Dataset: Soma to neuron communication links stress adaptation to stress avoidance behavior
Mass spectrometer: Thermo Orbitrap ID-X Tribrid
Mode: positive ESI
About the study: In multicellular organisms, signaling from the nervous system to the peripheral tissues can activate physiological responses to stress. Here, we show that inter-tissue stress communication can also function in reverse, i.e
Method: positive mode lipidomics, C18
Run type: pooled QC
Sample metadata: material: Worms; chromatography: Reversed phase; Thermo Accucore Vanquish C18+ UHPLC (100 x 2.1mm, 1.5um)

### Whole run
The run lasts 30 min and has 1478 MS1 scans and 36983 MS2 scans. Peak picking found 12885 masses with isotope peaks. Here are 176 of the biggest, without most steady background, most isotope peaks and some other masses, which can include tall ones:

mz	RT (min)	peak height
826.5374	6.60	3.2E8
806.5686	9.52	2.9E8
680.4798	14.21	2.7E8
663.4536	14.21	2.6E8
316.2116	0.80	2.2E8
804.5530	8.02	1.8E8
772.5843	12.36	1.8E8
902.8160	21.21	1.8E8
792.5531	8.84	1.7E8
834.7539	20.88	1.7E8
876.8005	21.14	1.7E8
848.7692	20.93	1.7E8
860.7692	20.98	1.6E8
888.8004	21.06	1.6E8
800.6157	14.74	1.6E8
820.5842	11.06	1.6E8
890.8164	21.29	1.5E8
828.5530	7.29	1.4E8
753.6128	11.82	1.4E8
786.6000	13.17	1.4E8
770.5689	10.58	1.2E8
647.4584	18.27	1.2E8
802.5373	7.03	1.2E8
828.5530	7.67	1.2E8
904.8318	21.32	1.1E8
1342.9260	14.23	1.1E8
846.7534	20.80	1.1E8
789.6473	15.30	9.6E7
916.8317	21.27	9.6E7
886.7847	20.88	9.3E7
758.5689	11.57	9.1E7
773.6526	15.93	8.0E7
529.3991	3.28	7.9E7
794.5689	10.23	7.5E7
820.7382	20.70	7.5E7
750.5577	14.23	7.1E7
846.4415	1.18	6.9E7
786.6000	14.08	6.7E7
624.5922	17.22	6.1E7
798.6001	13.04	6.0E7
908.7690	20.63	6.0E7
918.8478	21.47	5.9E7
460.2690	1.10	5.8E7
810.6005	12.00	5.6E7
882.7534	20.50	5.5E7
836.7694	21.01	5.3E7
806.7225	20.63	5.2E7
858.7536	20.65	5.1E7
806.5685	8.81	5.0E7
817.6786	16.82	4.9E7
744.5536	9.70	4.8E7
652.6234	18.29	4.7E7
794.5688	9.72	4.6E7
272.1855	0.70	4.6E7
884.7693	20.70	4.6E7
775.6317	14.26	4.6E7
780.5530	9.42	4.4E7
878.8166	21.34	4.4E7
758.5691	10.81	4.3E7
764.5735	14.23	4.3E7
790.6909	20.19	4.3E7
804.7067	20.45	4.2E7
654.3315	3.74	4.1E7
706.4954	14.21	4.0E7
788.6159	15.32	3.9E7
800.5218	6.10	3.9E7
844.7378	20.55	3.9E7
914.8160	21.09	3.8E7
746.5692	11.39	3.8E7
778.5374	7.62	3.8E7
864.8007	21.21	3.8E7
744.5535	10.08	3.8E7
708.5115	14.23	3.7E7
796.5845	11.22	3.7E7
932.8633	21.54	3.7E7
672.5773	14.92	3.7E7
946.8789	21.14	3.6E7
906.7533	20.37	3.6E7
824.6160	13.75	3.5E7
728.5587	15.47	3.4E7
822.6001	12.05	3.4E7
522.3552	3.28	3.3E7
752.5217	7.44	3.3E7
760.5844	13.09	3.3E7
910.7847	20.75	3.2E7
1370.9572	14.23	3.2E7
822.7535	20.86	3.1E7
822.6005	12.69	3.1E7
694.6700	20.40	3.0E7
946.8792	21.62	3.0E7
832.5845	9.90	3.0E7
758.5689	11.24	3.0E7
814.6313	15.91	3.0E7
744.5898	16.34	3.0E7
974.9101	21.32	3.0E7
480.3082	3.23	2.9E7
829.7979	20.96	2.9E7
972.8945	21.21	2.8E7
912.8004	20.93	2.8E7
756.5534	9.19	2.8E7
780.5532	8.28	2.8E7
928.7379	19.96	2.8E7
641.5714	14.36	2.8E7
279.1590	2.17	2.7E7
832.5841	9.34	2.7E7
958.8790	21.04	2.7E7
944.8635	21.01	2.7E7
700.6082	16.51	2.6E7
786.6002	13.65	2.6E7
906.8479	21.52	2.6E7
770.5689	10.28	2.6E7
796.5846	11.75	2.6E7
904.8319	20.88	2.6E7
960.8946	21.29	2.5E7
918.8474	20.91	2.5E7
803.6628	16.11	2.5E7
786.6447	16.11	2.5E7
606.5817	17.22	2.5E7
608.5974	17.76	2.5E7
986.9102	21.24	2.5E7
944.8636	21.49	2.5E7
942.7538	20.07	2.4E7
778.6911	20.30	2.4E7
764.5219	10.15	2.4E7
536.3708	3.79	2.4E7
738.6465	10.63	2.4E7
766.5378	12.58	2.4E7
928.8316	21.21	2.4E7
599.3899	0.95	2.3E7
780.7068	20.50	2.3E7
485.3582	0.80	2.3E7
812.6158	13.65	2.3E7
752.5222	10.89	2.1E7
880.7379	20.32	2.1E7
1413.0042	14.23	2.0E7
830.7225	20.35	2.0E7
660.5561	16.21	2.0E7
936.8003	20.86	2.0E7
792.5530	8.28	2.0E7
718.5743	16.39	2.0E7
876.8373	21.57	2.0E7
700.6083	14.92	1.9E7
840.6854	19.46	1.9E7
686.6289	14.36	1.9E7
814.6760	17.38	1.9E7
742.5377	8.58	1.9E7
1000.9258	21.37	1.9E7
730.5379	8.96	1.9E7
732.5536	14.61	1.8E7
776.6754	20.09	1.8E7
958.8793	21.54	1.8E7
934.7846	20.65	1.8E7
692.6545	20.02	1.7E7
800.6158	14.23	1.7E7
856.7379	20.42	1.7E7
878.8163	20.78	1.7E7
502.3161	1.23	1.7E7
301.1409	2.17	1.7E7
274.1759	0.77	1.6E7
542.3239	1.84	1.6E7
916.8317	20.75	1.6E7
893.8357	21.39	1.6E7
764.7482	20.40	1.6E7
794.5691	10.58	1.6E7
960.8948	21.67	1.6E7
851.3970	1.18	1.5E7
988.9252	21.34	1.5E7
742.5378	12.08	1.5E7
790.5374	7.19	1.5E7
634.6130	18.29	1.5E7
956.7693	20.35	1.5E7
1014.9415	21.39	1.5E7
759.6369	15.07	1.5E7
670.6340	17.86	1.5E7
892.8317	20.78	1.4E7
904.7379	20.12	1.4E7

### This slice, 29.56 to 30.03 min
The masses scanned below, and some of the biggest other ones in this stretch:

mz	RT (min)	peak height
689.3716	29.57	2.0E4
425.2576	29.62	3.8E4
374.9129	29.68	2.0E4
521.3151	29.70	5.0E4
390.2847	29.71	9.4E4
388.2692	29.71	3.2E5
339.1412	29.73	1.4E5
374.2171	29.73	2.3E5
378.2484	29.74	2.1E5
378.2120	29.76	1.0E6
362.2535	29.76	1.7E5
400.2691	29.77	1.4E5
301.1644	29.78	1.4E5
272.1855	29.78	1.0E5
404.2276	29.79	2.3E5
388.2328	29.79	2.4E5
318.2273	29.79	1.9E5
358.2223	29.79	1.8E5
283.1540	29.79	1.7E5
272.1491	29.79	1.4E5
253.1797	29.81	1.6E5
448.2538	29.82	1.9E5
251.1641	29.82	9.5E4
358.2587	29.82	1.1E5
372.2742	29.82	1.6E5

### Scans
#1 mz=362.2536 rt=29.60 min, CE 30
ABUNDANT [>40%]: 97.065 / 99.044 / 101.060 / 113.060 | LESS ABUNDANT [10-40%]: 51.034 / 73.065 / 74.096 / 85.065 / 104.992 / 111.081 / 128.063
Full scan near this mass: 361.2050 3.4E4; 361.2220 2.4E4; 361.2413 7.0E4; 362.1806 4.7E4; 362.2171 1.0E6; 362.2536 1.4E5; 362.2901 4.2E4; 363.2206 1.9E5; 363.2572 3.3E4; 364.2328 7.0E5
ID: Composition C18H36NO6+; not identified further. Estimated probability 0.92.
Peaks:
73.065 C4H9O+
74.096 C4H12N+
85.065 C5H9O+
97.065 C6H9O+
99.044 C5H7O2+
101.060 C5H9O2+
111.081 C7H11O+
113.060 C6H9O2+

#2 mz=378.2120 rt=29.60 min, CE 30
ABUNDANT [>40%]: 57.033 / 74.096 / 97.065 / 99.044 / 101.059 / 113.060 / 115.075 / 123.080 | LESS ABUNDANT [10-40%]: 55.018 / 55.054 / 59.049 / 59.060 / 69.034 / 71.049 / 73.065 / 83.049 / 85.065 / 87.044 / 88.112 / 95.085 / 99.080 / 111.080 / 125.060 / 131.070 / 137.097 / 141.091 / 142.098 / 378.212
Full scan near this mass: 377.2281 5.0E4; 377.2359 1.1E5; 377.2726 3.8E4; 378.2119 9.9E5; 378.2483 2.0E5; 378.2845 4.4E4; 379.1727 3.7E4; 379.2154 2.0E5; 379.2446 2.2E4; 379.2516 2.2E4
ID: Composition C17H32NO8+; not identified further. Estimated probability 0.91.
Peaks:
55.018 C3H3O+
55.054 C4H7+
57.033 C3H5O+
59.049 C3H7O+
69.034 C4H5O+
71.049 C4H7O+
73.065 C4H9O+
83.049 C5H7O+
85.065 C5H9O+
87.044 C4H7O2+
95.085 C7H11+
97.065 C6H9O+
99.044 C5H7O2+
99.080 C6H11O+
101.059 C5H9O2+
111.080 C7H11O+
113.060 C6H9O2+
115.075 C6H11O2+
123.080 C8H11O+
125.060 C7H9O2+
131.070 C6H11O3+
137.097 C9H13O+
141.091 C8H13O2+
378.212 C17H32NO8+ (precursor)

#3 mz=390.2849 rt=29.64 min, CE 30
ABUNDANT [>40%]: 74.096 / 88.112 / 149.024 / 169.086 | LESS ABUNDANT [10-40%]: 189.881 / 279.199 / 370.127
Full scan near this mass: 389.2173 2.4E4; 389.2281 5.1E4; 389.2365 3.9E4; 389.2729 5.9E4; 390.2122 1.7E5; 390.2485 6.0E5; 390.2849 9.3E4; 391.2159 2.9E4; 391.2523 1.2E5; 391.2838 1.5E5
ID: Composition C20H40NO6+; not identified further. This ion alone may not settle the call. Estimated probability 0.91.
Peaks:
74.096 C4H12N+
88.112 C5H14N+
149.024 C8H5O3+
169.086 C9H13O3+

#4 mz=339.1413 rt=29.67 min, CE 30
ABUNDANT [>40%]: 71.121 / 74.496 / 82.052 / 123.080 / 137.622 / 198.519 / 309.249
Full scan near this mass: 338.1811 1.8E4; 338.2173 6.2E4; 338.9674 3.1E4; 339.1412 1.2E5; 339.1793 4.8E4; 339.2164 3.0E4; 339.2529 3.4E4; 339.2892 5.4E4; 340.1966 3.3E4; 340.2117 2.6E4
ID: Best ion formula, uncertain: C15H24NaO7+. This ion alone may not settle the call. Much of the strong signal is not assigned to this ion. The spectrum may be mixed.

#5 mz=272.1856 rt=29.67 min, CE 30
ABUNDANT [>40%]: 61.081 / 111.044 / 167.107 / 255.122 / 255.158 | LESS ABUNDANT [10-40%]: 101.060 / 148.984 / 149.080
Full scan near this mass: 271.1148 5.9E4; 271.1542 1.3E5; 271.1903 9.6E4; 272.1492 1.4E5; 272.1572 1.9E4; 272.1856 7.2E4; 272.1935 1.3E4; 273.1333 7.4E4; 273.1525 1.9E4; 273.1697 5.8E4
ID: Best ion formula, uncertain: C14H26NO4+. Estimated probability 0.69. The spectrum may be mixed.
Peaks:
101.060 C5H9O2+
111.044 C6H7O2+
149.080 C6H13O4+
167.107 C10H15O2+
255.158 C14H23O4+ (NH3 lost)

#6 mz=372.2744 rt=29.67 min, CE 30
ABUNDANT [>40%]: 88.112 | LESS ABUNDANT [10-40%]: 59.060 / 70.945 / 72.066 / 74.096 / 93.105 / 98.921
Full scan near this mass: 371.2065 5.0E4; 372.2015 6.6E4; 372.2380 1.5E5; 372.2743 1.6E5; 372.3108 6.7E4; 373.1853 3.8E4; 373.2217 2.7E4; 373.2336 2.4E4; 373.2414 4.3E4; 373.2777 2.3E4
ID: Best ion formula, uncertain: C20H38NO5+. Estimated probability 0.66. The spectrum may be mixed.

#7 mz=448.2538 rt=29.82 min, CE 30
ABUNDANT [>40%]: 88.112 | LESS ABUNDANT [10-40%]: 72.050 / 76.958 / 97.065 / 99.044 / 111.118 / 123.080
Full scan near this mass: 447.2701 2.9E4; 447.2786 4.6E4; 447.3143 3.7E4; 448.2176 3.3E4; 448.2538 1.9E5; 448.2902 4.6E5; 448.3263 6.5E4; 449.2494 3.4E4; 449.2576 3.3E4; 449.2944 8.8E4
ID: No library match. No confident formula. By mass alone: 123.080 C8H11O+, 99.044 C5H7O2+, 97.065 C6H9O+, 88.112 C5H14N+. The spectrum may be mixed.

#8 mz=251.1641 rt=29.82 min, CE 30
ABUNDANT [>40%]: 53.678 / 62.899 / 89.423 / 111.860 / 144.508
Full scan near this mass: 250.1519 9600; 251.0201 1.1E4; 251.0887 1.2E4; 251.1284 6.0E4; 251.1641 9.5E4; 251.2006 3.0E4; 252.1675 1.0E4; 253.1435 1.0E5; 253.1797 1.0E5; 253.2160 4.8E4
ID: Composition C15H23O3+; not identified further. A better scan would help confirm this. Much of the strong signal is not assigned to this ion. The spectrum may be mixed.

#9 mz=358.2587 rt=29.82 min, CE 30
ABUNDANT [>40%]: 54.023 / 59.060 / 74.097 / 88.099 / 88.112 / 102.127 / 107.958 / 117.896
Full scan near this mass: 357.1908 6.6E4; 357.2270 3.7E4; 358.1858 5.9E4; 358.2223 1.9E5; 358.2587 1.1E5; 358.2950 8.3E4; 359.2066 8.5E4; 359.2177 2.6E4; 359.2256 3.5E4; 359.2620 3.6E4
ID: Best ion formula, uncertain: C19H36NO5+. A better scan would help confirm this. Much of the strong signal is not assigned to this ion. The spectrum may be mixed.

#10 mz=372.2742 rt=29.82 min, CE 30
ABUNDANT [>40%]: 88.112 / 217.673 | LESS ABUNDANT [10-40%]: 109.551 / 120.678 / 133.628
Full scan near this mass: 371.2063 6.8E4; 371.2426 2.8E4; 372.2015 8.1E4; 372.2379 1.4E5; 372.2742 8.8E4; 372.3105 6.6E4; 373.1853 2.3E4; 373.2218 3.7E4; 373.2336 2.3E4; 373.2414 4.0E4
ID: Best ion formula, uncertain: C20H38NO5+. A better scan would help confirm this. Much of the strong signal is not assigned to this ion. The spectrum may be mixed.

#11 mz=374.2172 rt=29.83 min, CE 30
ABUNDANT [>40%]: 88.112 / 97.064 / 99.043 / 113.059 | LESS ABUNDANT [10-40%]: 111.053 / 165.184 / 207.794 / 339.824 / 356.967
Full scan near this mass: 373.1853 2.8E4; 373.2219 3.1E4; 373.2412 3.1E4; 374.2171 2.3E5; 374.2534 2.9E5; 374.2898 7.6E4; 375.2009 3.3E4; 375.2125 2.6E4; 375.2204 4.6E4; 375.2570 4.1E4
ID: Best ion formula, uncertain: C18H32NO7+. A better scan would help confirm this. Estimated probability 0.83. The spectrum may be mixed.
Peaks:
88.112 C5H14N+
97.064 C6H9O+
99.043 C5H7O2+
113.059 C6H9O2+

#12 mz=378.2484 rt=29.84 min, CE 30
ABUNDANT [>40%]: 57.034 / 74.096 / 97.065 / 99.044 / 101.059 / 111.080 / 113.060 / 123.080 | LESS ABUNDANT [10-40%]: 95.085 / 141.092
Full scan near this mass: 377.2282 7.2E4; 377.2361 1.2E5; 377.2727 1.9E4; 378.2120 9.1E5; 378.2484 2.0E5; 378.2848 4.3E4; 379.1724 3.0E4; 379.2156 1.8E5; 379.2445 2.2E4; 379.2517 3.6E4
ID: Best ion formula, uncertain: C18H36NO7+. Estimated probability 0.86. The spectrum may be mixed.
Peaks:
57.034 C3H5O+
95.085 C7H11+
97.065 C6H9O+
99.044 C5H7O2+
101.059 C5H9O2+
111.080 C7H11O+
113.060 C6H9O2+
123.080 C8H11O+

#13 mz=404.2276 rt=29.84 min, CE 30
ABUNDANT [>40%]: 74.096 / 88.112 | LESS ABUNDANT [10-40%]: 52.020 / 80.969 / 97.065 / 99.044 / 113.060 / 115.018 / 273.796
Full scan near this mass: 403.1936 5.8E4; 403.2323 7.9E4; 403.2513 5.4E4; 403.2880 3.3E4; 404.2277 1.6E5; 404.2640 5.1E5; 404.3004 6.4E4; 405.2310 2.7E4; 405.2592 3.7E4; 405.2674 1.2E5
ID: Best ion formula, uncertain: C19H34NO8+. Estimated probability 0.54. The spectrum may be mixed.
Peaks:
74.096 C4H12N+
88.112 C5H14N+
97.065 C6H9O+
99.044 C5H7O2+
113.060 C6H9O2+

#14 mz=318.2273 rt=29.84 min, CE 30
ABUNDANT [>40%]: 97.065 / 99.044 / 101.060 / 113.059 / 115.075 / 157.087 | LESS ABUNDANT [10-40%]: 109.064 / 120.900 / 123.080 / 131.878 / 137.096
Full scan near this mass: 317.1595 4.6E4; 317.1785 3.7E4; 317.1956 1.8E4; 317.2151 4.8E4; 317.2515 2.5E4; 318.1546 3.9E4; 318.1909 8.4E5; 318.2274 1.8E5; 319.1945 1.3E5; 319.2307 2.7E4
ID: Best ion formula, uncertain: C16H32NO5+. Estimated probability 0.83. The spectrum may be mixed.
Peaks:
97.065 C6H9O+
99.044 C5H7O2+
101.060 C5H9O2+
109.064 C7H9O+
113.059 C6H9O2+
115.075 C6H11O2+
123.080 C8H11O+
137.096 C9H13O+

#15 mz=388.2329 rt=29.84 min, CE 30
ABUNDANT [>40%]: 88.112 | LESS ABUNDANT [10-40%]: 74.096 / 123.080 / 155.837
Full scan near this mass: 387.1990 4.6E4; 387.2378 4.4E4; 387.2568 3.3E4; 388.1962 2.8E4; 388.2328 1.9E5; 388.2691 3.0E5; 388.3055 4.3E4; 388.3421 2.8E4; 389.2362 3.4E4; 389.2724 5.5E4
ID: Best ion formula, uncertain: C19H34NO7+. A better scan would help confirm this. Estimated probability 0.86. The spectrum may be mixed.
Peaks:
74.096 C4H12N+
88.112 C5H14N+
123.080 C8H11O+

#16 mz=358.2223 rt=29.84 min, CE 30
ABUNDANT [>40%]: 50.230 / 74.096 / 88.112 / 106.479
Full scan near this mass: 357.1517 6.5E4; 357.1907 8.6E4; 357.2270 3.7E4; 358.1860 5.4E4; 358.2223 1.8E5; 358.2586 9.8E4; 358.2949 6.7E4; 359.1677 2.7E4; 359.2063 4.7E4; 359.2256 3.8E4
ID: Best ion formula, uncertain: C18H32NO6+. A better scan would help confirm this. Estimated probability 0.83. The spectrum may be mixed.
Peaks:
74.096 C4H12N+
88.112 C5H14N+

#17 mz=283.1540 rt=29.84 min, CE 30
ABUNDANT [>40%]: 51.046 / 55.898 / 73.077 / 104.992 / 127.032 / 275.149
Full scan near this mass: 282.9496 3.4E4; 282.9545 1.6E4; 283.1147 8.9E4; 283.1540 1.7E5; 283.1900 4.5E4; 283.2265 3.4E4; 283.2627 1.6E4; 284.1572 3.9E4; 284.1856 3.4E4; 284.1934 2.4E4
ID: Composition C15H23O5+; not identified further. May be an in-source fragment. Much of the strong signal is not assigned to this ion. The spectrum may be mixed.

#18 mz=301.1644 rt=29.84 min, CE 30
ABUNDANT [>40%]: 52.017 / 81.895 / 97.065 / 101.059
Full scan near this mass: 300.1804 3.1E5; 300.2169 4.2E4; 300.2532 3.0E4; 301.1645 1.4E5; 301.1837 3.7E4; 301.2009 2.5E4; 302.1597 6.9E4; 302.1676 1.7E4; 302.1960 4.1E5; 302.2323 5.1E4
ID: Composition C15H25O6+; not identified further. This ion alone may not settle the call. Estimated probability 0.95.
Peaks:
97.065 C6H9O+
101.059 C5H9O2+

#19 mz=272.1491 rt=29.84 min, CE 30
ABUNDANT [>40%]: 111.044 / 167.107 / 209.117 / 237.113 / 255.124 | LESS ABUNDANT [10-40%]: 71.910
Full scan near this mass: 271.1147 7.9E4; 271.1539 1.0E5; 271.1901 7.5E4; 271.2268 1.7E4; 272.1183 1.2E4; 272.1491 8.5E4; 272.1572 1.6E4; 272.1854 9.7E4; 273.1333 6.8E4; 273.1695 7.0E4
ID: Best ion formula, uncertain: C13H22NO5+. Estimated probability 0.83. The spectrum may be mixed.
Peaks:
111.044 C6H7O2+
167.107 C10H15O2+
209.117 C12H17O3+ (CH5NO2 lost)

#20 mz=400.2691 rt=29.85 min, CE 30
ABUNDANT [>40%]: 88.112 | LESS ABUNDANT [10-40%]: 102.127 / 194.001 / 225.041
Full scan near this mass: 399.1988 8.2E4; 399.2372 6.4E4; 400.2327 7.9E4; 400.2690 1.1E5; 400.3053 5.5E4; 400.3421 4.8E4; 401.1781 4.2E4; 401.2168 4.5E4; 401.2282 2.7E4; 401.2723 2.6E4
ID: Best ion formula, uncertain: C21H38NO6+. Estimated probability 0.54. The spectrum may be mixed.
Peaks:
88.112 C5H14N+
102.127 C6H16N+

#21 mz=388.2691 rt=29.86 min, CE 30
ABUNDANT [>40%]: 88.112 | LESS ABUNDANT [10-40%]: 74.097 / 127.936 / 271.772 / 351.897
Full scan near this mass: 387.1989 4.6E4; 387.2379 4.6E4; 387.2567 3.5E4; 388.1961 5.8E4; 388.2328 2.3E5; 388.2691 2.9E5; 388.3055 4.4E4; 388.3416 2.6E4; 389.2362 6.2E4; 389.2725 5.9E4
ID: Best ion formula, uncertain: C20H38NO6+. Estimated probability 0.68. The spectrum may be mixed.
Peaks:
74.097 C4H12N+
88.112 C5H14N+

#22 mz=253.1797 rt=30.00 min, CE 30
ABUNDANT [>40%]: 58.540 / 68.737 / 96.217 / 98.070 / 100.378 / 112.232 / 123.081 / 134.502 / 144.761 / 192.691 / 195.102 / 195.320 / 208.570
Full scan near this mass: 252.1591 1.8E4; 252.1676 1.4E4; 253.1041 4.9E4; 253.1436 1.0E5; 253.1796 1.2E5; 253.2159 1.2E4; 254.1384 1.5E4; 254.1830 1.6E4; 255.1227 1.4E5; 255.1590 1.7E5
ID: Composition C15H25O3+; not identified further. Much of the strong signal is not assigned to this ion. The spectrum may be mixed.

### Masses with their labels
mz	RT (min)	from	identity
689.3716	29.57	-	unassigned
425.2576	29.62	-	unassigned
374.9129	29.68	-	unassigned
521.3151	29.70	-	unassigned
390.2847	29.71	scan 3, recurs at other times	probably C20H40NO6+ (perhaps background, or a peak's tail)
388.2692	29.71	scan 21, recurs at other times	tentatively C20H38NO6+ (the spectrum may be mixed) (perhaps background, or a peak's tail)
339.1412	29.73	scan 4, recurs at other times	tentatively C15H24NaO7+ (the spectrum may be mixed) (perhaps background, or a peak's tail)
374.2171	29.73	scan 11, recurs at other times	tentatively C18H32NO7+ (the spectrum may be mixed) (perhaps background, or a peak's tail)
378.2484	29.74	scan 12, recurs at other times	tentatively C18H36NO7+ (the spectrum may be mixed) (perhaps background, or a peak's tail)
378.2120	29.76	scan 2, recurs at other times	C17H32NO8+ (perhaps background, or a peak's tail)
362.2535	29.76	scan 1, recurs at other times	C18H36NO6+ (perhaps background, or a peak's tail)
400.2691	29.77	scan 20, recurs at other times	tentatively C21H38NO6+ (the spectrum may be mixed) (perhaps background, or a peak's tail)
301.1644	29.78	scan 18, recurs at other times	probably C15H25O6+ (perhaps background, or a peak's tail)
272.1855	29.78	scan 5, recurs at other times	tentatively C14H26NO4+ (the spectrum may be mixed) (perhaps background, or a peak's tail)
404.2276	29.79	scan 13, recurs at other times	tentatively C19H34NO8+ (the spectrum may be mixed) (perhaps background, or a peak's tail)
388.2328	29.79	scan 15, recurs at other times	tentatively C19H34NO7+ (the spectrum may be mixed) (perhaps background, or a peak's tail)
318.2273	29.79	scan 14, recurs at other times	tentatively C16H32NO5+ (the spectrum may be mixed) (perhaps background, or a peak's tail)
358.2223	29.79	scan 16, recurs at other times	tentatively C18H32NO6+ (the spectrum may be mixed) (perhaps background, or a peak's tail)
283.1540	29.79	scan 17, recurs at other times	probably C15H23O5+ (the spectrum may be mixed) (perhaps background, or a peak's tail)
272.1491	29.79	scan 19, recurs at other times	tentatively C13H22NO5+ (the spectrum may be mixed) (perhaps background, or a peak's tail)
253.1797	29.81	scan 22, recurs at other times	probably C15H25O3+ (the spectrum may be mixed) (perhaps background, or a peak's tail)
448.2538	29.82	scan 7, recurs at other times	unassigned (perhaps background, or a peak's tail)
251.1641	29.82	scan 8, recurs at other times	probably C15H23O3+ (the spectrum may be mixed) (perhaps background, or a peak's tail)
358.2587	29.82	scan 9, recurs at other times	tentatively C19H36NO5+ (the spectrum may be mixed) (perhaps background, or a peak's tail)
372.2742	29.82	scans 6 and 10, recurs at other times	tentatively C20H38NO5+ (the spectrum may be mixed) (perhaps background, or a peak's tail)